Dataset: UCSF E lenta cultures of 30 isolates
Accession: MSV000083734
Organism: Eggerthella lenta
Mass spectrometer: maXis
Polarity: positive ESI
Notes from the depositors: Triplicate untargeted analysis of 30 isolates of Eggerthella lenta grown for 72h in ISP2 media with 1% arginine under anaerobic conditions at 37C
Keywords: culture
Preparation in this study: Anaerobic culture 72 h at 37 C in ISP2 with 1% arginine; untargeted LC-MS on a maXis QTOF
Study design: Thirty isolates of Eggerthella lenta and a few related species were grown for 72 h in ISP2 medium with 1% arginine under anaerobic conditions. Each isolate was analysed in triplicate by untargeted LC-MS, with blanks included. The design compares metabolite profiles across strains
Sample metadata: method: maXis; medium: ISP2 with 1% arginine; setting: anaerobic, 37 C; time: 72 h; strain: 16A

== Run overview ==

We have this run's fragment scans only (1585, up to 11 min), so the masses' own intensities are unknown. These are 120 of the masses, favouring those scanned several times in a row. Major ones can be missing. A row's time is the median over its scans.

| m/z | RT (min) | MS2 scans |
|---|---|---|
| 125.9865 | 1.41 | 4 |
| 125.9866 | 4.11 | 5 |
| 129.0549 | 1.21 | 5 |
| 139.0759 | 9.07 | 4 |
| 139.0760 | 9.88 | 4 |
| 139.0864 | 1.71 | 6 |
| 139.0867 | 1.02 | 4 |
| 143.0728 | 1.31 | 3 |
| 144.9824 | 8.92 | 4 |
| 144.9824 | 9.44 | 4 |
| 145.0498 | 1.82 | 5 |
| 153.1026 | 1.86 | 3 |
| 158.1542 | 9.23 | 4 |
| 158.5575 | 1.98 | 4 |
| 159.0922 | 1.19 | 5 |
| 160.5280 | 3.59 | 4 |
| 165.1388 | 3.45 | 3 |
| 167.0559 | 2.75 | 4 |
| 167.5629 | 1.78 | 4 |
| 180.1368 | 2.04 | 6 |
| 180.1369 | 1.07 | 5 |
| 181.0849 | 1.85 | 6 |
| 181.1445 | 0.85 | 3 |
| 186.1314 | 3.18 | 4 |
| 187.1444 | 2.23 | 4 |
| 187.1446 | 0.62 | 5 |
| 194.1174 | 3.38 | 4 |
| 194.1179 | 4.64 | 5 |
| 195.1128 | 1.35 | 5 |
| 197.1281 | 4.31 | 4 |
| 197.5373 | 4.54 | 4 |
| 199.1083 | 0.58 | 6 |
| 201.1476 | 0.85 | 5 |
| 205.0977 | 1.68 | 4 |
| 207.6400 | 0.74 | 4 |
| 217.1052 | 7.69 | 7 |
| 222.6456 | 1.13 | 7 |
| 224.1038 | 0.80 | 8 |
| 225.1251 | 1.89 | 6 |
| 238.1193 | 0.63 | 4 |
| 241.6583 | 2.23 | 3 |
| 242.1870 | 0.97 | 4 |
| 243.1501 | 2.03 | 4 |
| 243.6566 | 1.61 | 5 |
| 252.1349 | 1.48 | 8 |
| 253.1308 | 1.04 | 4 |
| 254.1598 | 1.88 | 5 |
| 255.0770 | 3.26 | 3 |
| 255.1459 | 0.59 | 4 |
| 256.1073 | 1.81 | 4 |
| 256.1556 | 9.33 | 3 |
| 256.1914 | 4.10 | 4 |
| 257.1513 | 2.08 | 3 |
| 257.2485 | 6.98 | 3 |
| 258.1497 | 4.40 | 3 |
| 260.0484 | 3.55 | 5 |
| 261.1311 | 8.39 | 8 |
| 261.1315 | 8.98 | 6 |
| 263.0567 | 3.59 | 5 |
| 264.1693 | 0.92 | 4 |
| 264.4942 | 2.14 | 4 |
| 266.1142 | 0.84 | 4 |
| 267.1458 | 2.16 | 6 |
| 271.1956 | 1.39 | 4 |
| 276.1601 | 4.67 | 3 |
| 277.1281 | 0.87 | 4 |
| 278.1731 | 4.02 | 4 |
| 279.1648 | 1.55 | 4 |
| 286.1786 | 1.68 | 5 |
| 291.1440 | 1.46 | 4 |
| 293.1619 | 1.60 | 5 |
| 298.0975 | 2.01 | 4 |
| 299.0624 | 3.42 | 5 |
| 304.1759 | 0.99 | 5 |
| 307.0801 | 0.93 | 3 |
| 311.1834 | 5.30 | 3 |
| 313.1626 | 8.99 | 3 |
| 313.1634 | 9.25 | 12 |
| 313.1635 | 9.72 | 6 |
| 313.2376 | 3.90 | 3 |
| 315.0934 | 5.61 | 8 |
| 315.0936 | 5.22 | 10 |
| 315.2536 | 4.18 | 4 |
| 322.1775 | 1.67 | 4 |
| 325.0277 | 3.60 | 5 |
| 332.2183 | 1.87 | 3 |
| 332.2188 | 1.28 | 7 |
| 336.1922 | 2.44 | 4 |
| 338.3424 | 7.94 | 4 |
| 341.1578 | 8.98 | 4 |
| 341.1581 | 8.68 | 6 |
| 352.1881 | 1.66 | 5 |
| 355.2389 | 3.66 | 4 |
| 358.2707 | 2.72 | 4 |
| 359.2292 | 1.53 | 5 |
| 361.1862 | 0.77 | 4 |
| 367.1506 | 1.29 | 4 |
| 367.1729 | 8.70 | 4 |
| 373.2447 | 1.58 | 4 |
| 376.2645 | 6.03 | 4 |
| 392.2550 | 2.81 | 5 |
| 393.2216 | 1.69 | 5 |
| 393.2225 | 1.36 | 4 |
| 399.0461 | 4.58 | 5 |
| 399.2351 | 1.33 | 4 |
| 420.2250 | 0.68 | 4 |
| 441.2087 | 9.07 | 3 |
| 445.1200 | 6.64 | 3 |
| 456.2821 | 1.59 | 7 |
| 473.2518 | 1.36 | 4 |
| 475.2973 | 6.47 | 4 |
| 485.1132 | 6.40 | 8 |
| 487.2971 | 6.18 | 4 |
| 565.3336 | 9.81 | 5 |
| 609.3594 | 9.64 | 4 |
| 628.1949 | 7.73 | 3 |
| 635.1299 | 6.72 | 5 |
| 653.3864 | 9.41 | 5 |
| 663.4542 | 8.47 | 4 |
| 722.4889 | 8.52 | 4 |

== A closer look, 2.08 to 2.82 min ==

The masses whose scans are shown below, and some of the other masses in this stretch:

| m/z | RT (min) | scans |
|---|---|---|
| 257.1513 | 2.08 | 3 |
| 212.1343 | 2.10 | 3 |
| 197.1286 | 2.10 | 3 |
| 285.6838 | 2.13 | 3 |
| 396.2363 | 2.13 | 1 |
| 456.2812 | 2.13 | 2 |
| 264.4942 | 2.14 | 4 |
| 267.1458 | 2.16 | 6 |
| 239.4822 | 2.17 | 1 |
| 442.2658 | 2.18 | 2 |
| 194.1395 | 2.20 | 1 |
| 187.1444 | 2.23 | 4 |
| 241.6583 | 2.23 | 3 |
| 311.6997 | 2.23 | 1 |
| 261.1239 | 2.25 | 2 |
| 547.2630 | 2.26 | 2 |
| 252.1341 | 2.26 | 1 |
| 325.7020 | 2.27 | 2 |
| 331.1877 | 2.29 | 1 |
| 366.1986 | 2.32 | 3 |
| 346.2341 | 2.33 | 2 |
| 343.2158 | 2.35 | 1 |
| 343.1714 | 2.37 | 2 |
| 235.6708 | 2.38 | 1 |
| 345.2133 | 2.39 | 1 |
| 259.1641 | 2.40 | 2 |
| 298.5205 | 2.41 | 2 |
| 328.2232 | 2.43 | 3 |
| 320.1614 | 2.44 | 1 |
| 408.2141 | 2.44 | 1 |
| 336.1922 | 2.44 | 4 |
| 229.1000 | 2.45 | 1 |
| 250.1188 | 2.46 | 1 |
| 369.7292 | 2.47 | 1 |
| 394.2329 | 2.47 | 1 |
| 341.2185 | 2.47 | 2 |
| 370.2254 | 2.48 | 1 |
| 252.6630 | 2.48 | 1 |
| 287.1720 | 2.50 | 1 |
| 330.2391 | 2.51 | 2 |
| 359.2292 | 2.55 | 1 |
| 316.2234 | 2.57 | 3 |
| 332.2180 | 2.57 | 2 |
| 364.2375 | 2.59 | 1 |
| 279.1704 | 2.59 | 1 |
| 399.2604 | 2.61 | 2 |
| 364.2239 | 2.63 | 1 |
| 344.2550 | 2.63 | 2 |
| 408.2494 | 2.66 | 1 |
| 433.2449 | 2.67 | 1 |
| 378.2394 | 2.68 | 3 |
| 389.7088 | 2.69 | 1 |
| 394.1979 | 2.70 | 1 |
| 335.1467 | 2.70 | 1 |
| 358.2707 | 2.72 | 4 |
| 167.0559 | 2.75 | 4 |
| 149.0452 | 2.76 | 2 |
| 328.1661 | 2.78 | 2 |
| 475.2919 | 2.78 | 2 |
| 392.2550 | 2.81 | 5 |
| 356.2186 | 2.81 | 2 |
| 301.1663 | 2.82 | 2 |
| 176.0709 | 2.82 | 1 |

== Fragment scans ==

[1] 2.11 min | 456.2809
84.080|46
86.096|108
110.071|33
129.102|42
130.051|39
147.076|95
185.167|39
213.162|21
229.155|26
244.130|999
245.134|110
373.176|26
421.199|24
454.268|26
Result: Ion formula C21H38N5O6+; adduct and structure open. Confidence 0.99.

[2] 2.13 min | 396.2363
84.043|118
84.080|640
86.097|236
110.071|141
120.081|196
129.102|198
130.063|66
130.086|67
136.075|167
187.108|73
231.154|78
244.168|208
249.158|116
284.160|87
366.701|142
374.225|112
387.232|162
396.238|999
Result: By mass alone: 120.081 C8H10N+, 110.071 C5H8N3+, 86.097 C5H12N+, 84.080 C5H10N+. No formula scored well. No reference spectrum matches.

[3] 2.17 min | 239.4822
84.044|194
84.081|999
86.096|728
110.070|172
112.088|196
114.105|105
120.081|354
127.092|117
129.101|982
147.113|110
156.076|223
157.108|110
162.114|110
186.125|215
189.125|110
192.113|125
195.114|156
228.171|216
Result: No formula scored well. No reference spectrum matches.

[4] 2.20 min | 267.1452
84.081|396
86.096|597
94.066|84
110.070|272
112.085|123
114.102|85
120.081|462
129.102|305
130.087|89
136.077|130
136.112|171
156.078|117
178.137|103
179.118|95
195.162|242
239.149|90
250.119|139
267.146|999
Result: Fragment formulas: 129.102 C6H13N2O+, 120.081 C8H10N+, 86.096 C5H12N+, 84.081 C5H10N+. Best ion formula, uncertain: C12H19N4O3+. Confidence 0.76.

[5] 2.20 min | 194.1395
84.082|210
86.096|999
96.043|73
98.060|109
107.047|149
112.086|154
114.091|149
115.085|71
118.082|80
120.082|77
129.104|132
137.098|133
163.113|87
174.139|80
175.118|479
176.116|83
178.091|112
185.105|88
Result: Assigned product ions: 114.091 C6H12NO+, 86.096 C5H12N+, 84.082 C5H10N+. Best ion formula, uncertain: C8H20NO4+. Confidence 0.58.

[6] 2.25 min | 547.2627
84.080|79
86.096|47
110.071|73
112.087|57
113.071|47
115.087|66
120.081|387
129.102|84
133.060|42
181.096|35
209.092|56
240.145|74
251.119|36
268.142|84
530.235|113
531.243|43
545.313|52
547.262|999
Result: Assigned ions: 530.235 C24H32N7O7+, 120.081 C8H10N+. C24H35N8O7+; most likely C24H34N8O7 as [M+H]+. No structure assigned. Confidence 0.94. Likely class: Polypeptides.
Possible structures for C24H34N8O7 [M+H]+ (probability): 21% N=C(N)NCCCC(NC(=O)C1CCC(=O)N1)C(=O)NC(Cc1ccccc1)C(=O)NC(CC(N)=O)C(=O)O (in silico); 79% none of these

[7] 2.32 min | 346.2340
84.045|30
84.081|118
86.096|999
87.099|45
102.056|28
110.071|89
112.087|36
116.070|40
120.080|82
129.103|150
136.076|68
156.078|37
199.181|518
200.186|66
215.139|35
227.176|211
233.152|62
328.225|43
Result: C16H32N3O5+; most likely C16H31N3O5 as [M+H]+. No structure assigned. Confidence 0.96. Likely class: Polypeptides.

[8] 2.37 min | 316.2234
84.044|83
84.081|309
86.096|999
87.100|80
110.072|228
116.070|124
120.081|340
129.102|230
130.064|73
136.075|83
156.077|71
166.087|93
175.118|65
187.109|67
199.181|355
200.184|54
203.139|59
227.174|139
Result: C15H30N3O4+; most likely C15H29N3O4 as [M+H]+. No structure assigned. Confidence 0.94.
Possible structures for C15H29N3O4 [M+H]+ (probability): 6% Leu-Leu-Ala, CC(C)CC(N)C(=O)NC(CC(C)C)C(=O)NC(C)C(=O)O; 5% Leu-Ala-Leu, CC(C)CC(N)C(=O)NC(C)C(=O)NC(CC(C)C)C(=O)O; 4% Leu-Ile-Ala, CCC(C)C(NC(=O)C(N)CC(C)C)C(=O)NC(C)C(=O)O; 85% none of these

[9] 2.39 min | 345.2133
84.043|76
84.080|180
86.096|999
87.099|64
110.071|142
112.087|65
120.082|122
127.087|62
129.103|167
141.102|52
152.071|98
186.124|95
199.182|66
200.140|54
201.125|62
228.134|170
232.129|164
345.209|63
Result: C15H29N4O5+; most likely C15H28N4O5 as [M+H]+. No structure assigned. Confidence 0.98.

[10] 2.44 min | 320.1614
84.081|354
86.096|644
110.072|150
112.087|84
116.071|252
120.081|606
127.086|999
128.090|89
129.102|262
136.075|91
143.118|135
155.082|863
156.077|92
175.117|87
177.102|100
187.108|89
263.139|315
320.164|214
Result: Assigned ions: 263.139 C14H19N2O3+, 155.082 C7H11N2O2+, 127.086 C6H11N2O+, 120.081 C8H10N+, 86.096 C5H12N+, 84.081 C5H10N+. Tentatively Gly-Phe-Pro, NCC(=O)NC(Cc1ccccc1)C(=O)N1CCCC1C(=O)O or a related isomer (C16H21N3O4, [M+H]+). Confidence 0.50.
Possible structures for C16H21N3O4 [M+H]+ (probability): 10% Gly-Phe-Pro, NCC(=O)NC(Cc1ccccc1)C(=O)N1CCCC1C(=O)O; 10% Gly-Pro-Phe, NCC(=O)N1CCCC1C(=O)NC(Cc1ccccc1)C(=O)O; 80% none of these

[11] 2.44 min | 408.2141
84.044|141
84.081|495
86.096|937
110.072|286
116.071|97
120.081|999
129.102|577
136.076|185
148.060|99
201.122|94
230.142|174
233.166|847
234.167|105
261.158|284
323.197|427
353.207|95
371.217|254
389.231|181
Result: Tentatively Leu-Phe-Glu, CC(C)CC(N)C(=O)NC(Cc1ccccc1)C(=O)NC(CCC(=O)O)C(=O)O or a related isomer (C20H29N3O6, [M+H]+). Confidence 0.52. Likely class: Polypeptides.

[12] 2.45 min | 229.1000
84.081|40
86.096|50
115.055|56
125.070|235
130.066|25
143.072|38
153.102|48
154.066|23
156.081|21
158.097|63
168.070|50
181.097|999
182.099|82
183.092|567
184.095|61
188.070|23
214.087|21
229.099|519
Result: Precursor loses CH4S to 181.097. By mass alone: 158.097 C11H12N+, 115.055 C9H7+. No formula scored well. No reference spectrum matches.

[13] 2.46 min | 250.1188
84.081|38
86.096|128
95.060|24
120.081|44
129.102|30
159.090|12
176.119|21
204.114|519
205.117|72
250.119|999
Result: Best ion formula, uncertain: C12H16N3O3+. Confidence 0.85.

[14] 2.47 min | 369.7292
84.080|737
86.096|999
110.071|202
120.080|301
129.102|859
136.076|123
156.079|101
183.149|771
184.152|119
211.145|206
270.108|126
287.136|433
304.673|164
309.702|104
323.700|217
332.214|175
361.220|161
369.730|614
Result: By mass alone: 136.076 C8H10NO+, 120.080 C8H10N+, 86.096 C5H12N+, 84.080 C5H10N+. No formula scored well. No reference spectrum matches.

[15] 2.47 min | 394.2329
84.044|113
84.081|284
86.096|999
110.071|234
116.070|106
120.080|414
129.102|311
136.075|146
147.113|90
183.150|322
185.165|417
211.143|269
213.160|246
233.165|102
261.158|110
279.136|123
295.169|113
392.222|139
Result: By mass alone: 147.113 C6H15N2O2+, 120.080 C8H10N+, 86.096 C5H12N+, 84.081 C5H10N+, 84.044 C4H6NO+. No formula scored well. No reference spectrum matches.

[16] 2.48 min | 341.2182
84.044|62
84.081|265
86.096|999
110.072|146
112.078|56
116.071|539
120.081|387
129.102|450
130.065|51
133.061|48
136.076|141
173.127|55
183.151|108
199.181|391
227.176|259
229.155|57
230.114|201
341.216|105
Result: Ion formula C16H29N4O4+; adduct and structure open. Another ion of the same compound would help confirm this. Confidence 0.91.

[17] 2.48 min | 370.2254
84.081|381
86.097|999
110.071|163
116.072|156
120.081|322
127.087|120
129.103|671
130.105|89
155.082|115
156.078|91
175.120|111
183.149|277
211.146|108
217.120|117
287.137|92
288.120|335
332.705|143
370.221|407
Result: By mass alone: 129.103 C6H13N2O+, 120.081 C8H10N+, 110.071 C5H8N3+, 86.097 C5H12N+, 84.081 C5H10N+. No formula scored well. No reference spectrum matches.

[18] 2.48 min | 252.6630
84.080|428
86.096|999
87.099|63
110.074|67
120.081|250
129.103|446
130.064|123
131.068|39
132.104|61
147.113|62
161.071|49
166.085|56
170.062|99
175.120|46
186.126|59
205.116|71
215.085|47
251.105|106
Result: No formula scored well. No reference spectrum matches.

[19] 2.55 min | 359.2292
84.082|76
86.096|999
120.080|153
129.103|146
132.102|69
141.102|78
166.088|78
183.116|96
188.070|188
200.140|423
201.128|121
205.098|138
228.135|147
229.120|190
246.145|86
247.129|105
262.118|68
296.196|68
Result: Assigned ions: 229.120 C10H17N2O4+, 200.140 C9H18N3O2+, 188.070 C11H10NO2+, 86.096 C5H12N+. Tentatively Leu-Asn-Ile, CCC(C)C(NC(=O)C(CC(N)=O)NC(=O)C(N)CC(C)C)C(=O)O or a related isomer (C16H30N4O5, [M+H]+). Confidence 0.51.

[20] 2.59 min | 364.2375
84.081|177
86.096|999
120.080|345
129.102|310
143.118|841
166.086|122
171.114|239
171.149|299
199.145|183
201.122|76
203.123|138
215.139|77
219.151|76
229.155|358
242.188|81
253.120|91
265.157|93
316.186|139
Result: By mass alone: 120.080 C8H10N+, 86.096 C5H12N+, 84.081 C5H10N+. No formula scored well. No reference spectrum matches.

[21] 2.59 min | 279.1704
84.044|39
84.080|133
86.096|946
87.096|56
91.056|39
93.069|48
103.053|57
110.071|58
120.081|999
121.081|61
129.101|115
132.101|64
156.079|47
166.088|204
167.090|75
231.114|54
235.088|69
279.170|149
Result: Tentatively H-Leu-Phe-OH, CC(C)CC(N)C(=O)NC(Cc1ccccc1)C(=O)O or a related isomer (C15H22N2O3, [M+H]+). Confidence 0.69. Likely class: Carboxylic acids and derivatives. A better scan would help confirm this.
Possible structures for C15H22N2O3 [M+H]+ (probability): 47% H-Leu-Phe-OH, CC(C)CC(N)C(=O)NC(Cc1ccccc1)C(=O)O; 6% H-Ile-Phe, CCC(C)C(N)C(=O)NC(Cc1ccccc1)C(=O)O; 47% none of these

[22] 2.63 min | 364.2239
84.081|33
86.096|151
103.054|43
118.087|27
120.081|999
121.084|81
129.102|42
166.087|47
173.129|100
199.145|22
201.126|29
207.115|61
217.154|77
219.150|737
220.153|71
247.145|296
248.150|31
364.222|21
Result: Tentatively Val-Phe-Val, CC(C)C(N)C(=O)NC(Cc1ccccc1)C(=O)NC(C(=O)O)C(C)C or a related isomer (C19H29N3O4, [M+H]+). Confidence 0.52. Likely class: Polypeptides.

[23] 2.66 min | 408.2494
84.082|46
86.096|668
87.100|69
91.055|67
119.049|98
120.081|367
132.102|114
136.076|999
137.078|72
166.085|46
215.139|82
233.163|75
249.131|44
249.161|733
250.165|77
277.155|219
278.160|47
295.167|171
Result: Assigned ions: 249.161 C14H21N2O2+, 136.076 C8H10NO+, 120.081 C8H10N+, 86.096 C5H12N+. Tentatively Tyr-Leu-Ile, CCC(C)C(NC(=O)C(CC(C)C)NC(=O)C(N)Cc1ccc(O)cc1)C(=O)O or a related isomer (C21H33N3O5, [M+H]+). Confidence 0.52.

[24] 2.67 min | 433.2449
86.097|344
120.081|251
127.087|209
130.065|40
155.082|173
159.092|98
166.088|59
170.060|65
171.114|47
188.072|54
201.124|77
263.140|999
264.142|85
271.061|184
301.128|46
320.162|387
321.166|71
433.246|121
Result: C22H33N4O5+; most likely C22H32N4O5 as [M+H]+. No structure assigned. A better scan would help confirm this. Confidence 0.73.

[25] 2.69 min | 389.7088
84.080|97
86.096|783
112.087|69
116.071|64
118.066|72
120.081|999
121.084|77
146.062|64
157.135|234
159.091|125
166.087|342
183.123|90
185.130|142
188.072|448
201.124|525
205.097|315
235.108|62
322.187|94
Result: By mass alone: 120.081 C8H10N+, 118.066 C8H8N+, 116.071 C5H10NO2+, 86.096 C5H12N+, 84.080 C5H10N+. No formula scored well. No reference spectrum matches.

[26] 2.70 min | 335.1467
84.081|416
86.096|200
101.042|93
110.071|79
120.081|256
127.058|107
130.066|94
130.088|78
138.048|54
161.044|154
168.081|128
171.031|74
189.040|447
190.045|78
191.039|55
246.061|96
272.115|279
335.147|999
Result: Assigned product ions: 189.040 C8H13OS2+, 84.081 C5H10N+. Tentatively Lipoyllysine, NC(CCCCNC(=O)CCCCC1CCSS1)C(=O)O (C14H26N2O3S2, [M+H]+). Confidence 0.54. Likely class: Dithiolanes.
Possible structures for C14H26N2O3S2 [M+H]+ (probability): 54% Lipoyllysine, NC(CCCCNC(=O)CCCCC1CCSS1)C(=O)O; 46% none of these

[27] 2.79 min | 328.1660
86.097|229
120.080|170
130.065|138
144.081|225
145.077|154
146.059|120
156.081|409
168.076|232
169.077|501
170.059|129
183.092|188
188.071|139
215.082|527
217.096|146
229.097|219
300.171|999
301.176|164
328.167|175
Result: Precursor loses CO to 300.171. C18H22N3O3+; most likely C18H21N3O3 as [M+H]+. No structure assigned. Confidence 0.81.
Possible structures for C18H21N3O3 [M+H]+ (probability): 12% CC(C)C1NCC2c3[nH]c4ccccc4c3CC(C(=O)O)N2C1=O (in silico); 88% none of these

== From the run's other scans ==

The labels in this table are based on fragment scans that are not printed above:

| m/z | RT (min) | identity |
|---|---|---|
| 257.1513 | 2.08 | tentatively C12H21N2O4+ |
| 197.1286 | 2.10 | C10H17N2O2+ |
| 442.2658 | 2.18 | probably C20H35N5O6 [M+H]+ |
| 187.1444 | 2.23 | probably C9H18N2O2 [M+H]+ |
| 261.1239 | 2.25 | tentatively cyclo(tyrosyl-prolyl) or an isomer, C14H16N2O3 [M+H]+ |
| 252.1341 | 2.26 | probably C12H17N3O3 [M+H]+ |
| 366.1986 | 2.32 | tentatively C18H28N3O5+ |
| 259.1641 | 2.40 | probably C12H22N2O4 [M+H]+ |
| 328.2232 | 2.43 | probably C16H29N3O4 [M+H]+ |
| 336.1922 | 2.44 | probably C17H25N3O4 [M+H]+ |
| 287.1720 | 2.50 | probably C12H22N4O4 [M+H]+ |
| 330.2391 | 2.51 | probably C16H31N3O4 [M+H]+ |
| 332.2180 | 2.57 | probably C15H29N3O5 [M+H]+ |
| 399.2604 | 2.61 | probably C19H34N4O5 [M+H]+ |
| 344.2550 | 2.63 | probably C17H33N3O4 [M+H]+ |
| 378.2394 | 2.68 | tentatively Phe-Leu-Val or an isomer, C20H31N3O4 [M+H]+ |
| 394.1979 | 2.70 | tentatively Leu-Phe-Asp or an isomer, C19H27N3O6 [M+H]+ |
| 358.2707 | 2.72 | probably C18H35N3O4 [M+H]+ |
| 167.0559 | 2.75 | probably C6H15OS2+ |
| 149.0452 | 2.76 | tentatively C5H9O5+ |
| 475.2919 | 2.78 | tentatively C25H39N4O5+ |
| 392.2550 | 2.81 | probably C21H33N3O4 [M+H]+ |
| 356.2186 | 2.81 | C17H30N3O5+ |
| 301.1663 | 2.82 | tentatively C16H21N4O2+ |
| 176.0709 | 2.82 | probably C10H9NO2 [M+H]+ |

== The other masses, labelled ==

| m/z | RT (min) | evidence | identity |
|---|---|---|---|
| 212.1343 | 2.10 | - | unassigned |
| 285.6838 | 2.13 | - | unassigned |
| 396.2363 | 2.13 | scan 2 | unassigned |
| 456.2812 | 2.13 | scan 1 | C21H38N5O6+ |
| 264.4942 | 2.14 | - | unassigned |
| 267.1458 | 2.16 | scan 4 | tentatively C12H19N4O3+ |
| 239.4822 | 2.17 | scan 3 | unassigned |
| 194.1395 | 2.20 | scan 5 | tentatively C8H20NO4+ |
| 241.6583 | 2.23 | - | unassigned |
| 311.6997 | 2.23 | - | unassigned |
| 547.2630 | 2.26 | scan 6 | probably C24H34N8O7 [M+H]+ |
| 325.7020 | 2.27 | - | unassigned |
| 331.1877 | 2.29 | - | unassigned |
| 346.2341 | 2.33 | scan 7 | probably C16H31N3O5 [M+H]+ |
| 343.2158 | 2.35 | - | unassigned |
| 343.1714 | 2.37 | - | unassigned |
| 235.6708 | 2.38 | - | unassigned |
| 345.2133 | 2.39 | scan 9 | probably C15H28N4O5 [M+H]+ |
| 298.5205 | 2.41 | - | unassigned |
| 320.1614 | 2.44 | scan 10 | tentatively Gly-Phe-Pro or an isomer, C16H21N3O4 [M+H]+ |
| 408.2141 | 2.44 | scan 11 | tentatively Leu-Phe-Glu or an isomer, C20H29N3O6 [M+H]+ |
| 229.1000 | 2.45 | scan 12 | unassigned |
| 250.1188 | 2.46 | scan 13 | tentatively C12H16N3O3+ |
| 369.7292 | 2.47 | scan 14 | unassigned |
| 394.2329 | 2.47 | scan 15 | unassigned |
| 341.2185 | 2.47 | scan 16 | probably C16H29N4O4+ |
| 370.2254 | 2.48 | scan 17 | unassigned |
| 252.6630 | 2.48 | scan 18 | unassigned |
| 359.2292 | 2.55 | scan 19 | tentatively Leu-Asn-Ile or an isomer, C16H30N4O5 [M+H]+ |
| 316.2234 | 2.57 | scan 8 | probably C15H29N3O4 [M+H]+ |
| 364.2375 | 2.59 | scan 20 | unassigned |
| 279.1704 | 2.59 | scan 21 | tentatively H-Leu-Phe-OH or an isomer, C15H22N2O3 [M+H]+ |
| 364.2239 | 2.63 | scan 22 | tentatively Val-Phe-Val or an isomer, C19H29N3O4 [M+H]+ |
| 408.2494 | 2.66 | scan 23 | tentatively Tyr-Leu-Ile or an isomer, C21H33N3O5 [M+H]+ |
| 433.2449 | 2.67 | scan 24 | probably C22H32N4O5 [M+H]+ |
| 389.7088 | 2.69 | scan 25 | unassigned |
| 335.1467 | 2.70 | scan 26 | tentatively Lipoyllysine, C14H26N2O3S2 [M+H]+ |
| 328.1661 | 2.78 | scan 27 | probably C18H21N3O3 [M+H]+ |